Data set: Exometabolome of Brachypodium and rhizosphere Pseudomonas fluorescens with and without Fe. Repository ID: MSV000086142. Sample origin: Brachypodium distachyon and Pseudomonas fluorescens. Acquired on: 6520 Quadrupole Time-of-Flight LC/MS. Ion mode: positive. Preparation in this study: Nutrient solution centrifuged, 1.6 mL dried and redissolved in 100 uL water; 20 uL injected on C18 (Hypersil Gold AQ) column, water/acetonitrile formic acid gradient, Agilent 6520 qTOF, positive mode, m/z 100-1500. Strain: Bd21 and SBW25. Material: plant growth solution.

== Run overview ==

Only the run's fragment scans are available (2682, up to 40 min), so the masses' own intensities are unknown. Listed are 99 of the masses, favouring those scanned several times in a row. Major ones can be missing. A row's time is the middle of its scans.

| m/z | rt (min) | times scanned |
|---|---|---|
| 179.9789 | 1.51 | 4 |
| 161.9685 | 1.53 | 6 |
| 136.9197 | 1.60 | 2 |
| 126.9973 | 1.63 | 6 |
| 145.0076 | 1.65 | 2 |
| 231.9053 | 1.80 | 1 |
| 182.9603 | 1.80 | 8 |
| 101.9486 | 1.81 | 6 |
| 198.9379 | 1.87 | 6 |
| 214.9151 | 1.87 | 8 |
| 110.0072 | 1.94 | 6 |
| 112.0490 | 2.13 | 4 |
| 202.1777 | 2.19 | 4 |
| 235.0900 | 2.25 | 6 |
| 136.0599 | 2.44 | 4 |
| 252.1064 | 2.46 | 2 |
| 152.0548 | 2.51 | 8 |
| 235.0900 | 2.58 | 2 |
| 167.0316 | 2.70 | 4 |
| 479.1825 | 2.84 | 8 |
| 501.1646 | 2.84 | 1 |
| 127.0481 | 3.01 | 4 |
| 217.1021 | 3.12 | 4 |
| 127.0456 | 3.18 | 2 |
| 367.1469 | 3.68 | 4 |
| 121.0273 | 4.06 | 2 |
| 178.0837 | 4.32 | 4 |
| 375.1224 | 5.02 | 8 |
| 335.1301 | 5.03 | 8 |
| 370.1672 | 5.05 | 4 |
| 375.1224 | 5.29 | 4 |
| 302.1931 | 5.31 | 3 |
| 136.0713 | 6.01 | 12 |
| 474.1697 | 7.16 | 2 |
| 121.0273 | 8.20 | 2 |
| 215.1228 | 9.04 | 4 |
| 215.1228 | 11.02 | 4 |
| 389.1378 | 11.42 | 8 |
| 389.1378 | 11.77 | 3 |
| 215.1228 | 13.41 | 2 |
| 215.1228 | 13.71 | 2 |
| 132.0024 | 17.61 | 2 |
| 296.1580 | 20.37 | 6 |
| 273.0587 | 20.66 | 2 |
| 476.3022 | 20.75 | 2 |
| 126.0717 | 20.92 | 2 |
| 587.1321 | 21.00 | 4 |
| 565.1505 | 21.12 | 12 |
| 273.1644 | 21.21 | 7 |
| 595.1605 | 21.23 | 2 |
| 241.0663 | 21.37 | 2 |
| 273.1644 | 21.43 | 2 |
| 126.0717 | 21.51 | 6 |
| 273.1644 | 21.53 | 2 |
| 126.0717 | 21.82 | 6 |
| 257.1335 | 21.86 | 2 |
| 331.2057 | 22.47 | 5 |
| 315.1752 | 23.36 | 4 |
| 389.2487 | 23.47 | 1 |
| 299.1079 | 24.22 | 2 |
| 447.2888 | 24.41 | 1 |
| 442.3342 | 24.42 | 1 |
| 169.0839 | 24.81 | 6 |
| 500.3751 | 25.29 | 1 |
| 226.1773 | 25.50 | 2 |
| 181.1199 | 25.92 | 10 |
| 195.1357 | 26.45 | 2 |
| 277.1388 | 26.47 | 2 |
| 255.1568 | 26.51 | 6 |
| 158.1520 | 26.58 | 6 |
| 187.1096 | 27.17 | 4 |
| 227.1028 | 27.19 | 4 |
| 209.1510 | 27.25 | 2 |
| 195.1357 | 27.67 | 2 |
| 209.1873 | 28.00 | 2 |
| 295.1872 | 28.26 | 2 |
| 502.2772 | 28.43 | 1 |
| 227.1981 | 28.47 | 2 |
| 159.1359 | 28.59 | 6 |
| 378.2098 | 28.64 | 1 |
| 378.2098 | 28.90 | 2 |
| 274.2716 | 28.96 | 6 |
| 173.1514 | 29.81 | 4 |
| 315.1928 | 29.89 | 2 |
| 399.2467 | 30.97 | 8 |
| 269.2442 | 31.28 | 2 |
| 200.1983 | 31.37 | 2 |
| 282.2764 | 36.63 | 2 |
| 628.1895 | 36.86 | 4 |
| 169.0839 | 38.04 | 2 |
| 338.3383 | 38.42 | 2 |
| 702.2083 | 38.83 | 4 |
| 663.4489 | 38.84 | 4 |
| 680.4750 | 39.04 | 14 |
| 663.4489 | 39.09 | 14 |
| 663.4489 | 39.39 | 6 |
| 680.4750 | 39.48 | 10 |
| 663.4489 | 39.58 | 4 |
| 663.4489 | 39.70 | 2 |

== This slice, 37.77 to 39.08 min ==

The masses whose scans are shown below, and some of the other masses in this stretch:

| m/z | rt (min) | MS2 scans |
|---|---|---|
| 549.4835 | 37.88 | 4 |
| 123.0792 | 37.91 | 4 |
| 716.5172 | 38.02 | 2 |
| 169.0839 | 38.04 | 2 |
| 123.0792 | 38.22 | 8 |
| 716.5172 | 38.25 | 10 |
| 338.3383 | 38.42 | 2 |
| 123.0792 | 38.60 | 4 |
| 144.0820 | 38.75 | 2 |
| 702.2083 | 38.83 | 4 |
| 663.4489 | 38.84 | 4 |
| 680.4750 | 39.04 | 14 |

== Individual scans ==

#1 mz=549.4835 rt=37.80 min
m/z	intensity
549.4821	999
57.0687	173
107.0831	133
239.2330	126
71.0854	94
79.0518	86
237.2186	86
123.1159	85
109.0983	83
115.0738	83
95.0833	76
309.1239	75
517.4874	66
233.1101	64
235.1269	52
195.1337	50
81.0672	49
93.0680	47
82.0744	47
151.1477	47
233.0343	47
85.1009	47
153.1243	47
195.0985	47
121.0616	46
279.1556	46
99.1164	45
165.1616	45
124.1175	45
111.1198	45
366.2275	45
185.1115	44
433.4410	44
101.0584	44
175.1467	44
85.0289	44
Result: Best ion formula, uncertain: C35H65O4+. A better scan would help confirm this.

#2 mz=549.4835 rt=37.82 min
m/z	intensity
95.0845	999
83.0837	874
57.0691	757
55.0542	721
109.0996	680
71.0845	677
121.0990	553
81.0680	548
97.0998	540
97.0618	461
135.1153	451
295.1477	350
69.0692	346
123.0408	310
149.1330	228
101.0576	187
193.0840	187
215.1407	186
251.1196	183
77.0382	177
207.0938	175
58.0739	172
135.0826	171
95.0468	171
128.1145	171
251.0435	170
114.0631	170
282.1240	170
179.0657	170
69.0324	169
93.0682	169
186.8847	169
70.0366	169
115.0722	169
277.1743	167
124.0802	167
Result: Best ion formula, uncertain: C35H65O4+. A better scan would help confirm this.

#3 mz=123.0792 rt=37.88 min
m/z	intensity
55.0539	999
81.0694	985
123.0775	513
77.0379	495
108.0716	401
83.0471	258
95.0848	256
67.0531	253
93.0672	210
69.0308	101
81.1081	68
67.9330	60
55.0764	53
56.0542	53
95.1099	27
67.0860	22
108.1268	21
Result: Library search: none. Ranked ion formulas (unconfirmed): C8H11O+ 0.59. The first would be C8H10O as [M+H]+. Under C8H11O+: assigned ions: 95.0848 C7H11+, 81.0694 C6H9+, 77.0379 C6H5+, 67.0531 C5H7+, 55.0539 C4H7+. Losses from the precursor: CO to 95.0848, C2H2O to 81.0694, C2H6O to 77.0379.

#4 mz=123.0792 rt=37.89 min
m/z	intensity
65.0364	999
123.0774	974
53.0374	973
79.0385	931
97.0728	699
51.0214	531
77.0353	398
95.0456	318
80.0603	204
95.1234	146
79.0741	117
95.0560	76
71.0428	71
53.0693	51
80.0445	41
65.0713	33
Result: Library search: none. No formula scored well. By mass alone: 53.0374 C4H5+.

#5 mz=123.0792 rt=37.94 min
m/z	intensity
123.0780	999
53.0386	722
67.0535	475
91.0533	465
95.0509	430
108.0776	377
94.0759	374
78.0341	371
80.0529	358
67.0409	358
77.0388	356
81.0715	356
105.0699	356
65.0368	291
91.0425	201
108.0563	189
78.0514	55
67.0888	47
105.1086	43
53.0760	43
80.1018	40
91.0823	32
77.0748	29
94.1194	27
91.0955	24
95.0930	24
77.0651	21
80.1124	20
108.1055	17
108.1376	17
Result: Likely formula C8H10O ([M+H]+, ion C8H11O+).
Peak formulas, by exact mass: 53.0386 C4H5+ (loss of C4H6O); 67.0535 C5H7+ (loss of C3H4O); 77.0388 C6H5+ (loss of C2H6O); 91.0533 C7H7+ (loss of CH4O); 105.0699 C8H9+ (loss of H2O); 108.0563 C7H8O+•; 123.0780 precursor
Structure candidates for C8H10O [M+H]+, most likely first: 0.09 3-Methylanisole, COc1cccc(C)c1; 0.08 4-Methylanisole, COc1ccc(C)cc1; 0.05 oct-5-en-7-yn-2-one, C#CC=CCCC(C)=O; 0.78 other

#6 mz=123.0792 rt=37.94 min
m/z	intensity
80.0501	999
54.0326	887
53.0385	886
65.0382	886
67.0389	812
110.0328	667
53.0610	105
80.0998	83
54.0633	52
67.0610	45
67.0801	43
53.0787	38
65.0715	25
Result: Likely formula C8H10O ([M+H]+, ion C8H11O+). Much of the strong signal is not assigned to this ion.

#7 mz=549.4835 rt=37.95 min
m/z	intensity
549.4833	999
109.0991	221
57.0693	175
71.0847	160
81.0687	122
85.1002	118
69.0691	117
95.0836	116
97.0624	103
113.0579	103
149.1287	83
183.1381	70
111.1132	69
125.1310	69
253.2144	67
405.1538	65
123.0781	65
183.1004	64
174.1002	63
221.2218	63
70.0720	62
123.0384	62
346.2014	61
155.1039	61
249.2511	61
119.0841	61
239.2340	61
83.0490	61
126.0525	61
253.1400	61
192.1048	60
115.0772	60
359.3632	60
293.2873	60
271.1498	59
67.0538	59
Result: Best ion formula, uncertain: C35H65O4+. A better scan would help confirm this.

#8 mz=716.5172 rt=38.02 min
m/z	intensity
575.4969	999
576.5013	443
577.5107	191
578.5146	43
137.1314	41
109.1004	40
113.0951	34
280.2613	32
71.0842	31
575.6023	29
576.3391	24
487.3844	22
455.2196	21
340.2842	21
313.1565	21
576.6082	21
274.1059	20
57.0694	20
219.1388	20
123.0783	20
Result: Level 3: PE 34:2 | C39H74NO8P | [M+H]+.
Peak formulas, by exact mass: 137.1314 C10H17+; 575.4969 C37H67O4+; 577.5107 C37H69O4+

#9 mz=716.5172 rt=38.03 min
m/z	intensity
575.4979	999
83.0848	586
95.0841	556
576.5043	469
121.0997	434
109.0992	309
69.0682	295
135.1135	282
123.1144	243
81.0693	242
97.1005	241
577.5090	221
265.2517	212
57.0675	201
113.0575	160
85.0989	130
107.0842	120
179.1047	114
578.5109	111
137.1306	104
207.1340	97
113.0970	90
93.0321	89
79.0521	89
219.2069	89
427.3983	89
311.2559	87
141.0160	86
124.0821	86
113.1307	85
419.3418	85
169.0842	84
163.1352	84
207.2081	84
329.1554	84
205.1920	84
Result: Lipid: PE 34:2 (C39H74NO8P, [M+H]+).
Peak formulas, by exact mass: 81.0693 C6H9+; 83.0848 C6H11+; 93.0321 C6H5O+; 95.0841 C7H11+; 97.1005 C7H13+; 107.0842 C8H11+; 109.0992 C8H13+; 113.1307 C8H17+; 121.0997 C9H13+; 137.1306 C10H17+; 141.0160 C6H5O4+; 169.0842 C9H13O3+; 179.1047 C11H15O2+; 205.1920 C15H25+; 207.2081 C15H27+; 265.2517 C18H33O+; 311.2559 C19H35O3+; 575.4979 C37H67O4+

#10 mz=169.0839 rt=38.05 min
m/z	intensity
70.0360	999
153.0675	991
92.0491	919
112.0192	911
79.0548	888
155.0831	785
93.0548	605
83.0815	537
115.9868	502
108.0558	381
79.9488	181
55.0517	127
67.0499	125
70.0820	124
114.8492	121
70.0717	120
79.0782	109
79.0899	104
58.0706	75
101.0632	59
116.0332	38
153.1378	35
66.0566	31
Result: Best ion formula, uncertain: C9H13O3+. A better scan would help confirm this. Much of the strong signal is not assigned to this ion.

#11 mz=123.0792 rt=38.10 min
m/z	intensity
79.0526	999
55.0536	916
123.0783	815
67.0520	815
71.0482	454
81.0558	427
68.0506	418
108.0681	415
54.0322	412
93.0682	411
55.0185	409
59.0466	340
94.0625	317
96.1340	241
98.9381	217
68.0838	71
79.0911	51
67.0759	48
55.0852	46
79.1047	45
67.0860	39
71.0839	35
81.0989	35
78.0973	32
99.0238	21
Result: Likely formula C8H10O ([M+H]+, ion C8H11O+).

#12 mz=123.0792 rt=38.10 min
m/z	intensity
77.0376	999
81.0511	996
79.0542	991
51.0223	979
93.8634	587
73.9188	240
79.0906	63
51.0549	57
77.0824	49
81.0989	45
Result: Likely formula C8H10O ([M+H]+, ion C8H11O+).
Peak formulas, by exact mass: 51.0223 C4H3+ (loss of C4H8O); 77.0376 C6H5+ (loss of C2H6O); 79.0542 C6H7+ (loss of C2H4O)
Structure candidates for C8H10O [M+H]+, most likely first: 0.28 2-Ethylphenol, CCc1ccccc1O; 0.08 Ethyl phenyl ether, CCOc1ccccc1; 0.05 3,4-Xylenol, Cc1ccc(O)cc1C; 0.59 other

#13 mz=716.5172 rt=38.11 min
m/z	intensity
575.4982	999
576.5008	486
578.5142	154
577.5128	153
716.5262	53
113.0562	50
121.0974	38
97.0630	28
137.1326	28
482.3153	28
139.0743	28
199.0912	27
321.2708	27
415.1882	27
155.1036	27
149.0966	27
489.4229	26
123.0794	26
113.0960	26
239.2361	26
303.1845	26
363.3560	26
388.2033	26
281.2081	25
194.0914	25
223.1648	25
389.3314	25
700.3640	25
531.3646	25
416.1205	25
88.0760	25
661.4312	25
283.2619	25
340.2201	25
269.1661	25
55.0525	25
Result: phosphatidylethanolamine; PE 34:2; C39H74NO8P; [M+H]+.
Peak formulas, by exact mass: 575.4982 C37H67O4+; 577.5128 C37H69O4+

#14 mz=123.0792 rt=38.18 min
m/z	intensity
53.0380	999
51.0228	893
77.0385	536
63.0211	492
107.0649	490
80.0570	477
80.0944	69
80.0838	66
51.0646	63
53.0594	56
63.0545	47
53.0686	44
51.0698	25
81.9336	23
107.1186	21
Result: Likely formula C8H10O ([M+H]+, ion C8H11O+).
Peak formulas, by exact mass: 51.0228 C4H3+ (loss of C4H8O); 53.0380 C4H5+ (loss of C4H6O); 77.0385 C6H5+ (loss of C2H6O)
Structure candidates for C8H10O [M+H]+, most likely first: 0.29 2,6-Xylenol, Cc1cccc(C)c1O; 0.13 3,4-Xylenol, Cc1ccc(O)cc1C; 0.05 2,3-dimethylphenol, Cc1cccc(O)c1C; 0.53 other

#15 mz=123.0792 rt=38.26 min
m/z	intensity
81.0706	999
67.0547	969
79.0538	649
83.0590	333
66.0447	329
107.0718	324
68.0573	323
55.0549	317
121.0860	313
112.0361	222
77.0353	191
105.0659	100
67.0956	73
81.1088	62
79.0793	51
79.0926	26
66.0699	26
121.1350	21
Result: The ion is C8H11O+.

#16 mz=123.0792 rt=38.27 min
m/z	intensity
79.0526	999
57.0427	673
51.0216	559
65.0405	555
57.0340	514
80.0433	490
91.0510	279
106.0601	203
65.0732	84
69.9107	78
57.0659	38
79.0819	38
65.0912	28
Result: Likely formula C8H10O ([M+H]+, ion C8H11O+). Much of the strong signal is not assigned to this ion.

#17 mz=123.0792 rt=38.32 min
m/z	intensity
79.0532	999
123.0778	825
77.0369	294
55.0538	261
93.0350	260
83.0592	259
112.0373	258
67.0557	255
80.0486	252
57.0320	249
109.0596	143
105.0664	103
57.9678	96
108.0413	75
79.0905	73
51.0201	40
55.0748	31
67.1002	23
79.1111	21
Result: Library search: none. Ranked ion formulas (unconfirmed): C8H11O+ 0.83. The first would be C8H10O as [M+H]+. Under C8H11O+: fragments: 79.0532 C6H7+, 77.0369 C6H5+, 57.0320 C3H5O+, 55.0538 C4H7+. Losses from the precursor: C2H6O to 77.0369.

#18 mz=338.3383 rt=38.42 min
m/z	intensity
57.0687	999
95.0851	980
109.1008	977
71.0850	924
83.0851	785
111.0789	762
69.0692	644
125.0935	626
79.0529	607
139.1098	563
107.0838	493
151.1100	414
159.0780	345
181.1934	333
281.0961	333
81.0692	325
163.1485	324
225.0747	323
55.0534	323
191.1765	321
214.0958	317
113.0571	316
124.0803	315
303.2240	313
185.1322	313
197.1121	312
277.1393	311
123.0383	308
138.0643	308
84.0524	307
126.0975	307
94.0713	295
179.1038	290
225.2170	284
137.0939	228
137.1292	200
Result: Best ion formula, uncertain: C22H44NO+.
Peak formulas, by exact mass: 55.0534 C4H7+; 57.0687 C4H9+; 69.0692 C5H9+; 71.0850 C5H11+; 79.0529 C6H7+; 81.0692 C6H9+; 83.0851 C6H11+; 95.0851 C7H11+; 107.0838 C8H11+; 109.1008 C8H13+; 111.0789 C7H11O+; 137.0939 C9H13O+; 139.1098 C9H15O+; 151.1100 C10H15O+; 181.1934 C13H25+

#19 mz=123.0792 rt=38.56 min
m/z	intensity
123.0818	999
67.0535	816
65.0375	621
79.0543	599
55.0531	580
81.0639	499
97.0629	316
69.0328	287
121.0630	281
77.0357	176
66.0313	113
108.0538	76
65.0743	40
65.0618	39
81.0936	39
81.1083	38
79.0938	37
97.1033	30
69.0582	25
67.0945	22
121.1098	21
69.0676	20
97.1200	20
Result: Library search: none. Ranked ion formulas (unconfirmed): C8H11O+ 0.77. The first would be C8H10O as [M+H]+. Under C8H11O+: fragment formulas: 79.0543 C6H7+, 69.0328 C4H5O+, 67.0535 C5H7+, 65.0375 C5H5+, 55.0531 C4H7+.

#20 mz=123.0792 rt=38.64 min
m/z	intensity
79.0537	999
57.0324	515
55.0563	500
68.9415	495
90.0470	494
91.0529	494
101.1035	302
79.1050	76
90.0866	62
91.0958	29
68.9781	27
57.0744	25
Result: Best ion formula, uncertain: C8H11O+.
Peak formulas, by exact mass: 57.0324 C3H5O+ (loss of C5H6); 79.0537 C6H7+ (loss of C2H4O); 91.0529 C7H7+ (loss of CH4O)
Structure candidates for C8H10O [M+H]+, most likely first: 0.10 2-cyclopropylcyclobutene-1-carbaldehyde, O=CC1=C(C2CC2)CC1; 0.09 bicyclo[2.2.1]hept-2-ene-7-carbaldehyde, O=CC1C2C=CC1CC2; 0.81 other

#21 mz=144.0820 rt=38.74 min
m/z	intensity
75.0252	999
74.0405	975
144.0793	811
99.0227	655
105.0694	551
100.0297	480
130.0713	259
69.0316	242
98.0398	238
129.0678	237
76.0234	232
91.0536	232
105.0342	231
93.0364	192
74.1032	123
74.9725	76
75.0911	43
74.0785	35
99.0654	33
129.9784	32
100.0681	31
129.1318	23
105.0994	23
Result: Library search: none. No formula scored well. Losses from the precursor: C2H6O to 98.0398. By mass alone: 91.0536 C7H7+. Commonly read as 91.0536 (benzyl or tropylium), though other structures fit.

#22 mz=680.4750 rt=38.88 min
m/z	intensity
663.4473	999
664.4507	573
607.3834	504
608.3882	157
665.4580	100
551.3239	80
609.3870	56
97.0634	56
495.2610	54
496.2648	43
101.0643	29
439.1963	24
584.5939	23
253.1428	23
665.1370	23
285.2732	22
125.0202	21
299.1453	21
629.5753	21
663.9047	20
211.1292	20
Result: The ion is C42H67NO4P+. Another ion of the same compound would help confirm this.
Peak formulas, by exact mass: 97.0634 C6H9O+; 495.2610 C30H40O4P+; 551.3239 C34H48O4P+; 607.3834 C38H56O4P+ (loss of C4H11N); 663.4473 C42H64O4P+ (loss of NH3)

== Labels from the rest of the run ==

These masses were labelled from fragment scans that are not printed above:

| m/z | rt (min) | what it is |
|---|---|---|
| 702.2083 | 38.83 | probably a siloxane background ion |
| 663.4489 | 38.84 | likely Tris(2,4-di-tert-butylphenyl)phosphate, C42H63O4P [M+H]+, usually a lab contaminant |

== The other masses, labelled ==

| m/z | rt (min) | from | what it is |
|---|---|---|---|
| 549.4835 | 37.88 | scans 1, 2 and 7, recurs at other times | tentatively C35H65O4+ (perhaps background, or a peak's tail) |
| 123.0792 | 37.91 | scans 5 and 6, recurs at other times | probably C8H10O [M+H]+ (perhaps background, or a peak's tail) |
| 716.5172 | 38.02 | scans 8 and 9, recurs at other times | PE 34:2, C39H74NO8P [M+H]+ (perhaps background, or a peak's tail) |
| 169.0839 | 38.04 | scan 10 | tentatively C9H13O3+ (the spectrum may be mixed) |
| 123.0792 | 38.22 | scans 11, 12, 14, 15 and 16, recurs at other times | probably C8H10O [M+H]+ (perhaps background, or a peak's tail) |
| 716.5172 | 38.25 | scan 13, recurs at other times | PE 34:2, C39H74NO8P [M+H]+ (perhaps background, or a peak's tail) |
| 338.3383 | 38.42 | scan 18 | tentatively C22H44NO+ |
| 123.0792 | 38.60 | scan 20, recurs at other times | tentatively C8H11O+ (perhaps background, or a peak's tail) |
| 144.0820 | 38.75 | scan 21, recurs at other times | no label (perhaps background, or a peak's tail) |
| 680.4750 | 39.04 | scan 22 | probably C42H67NO4P+ |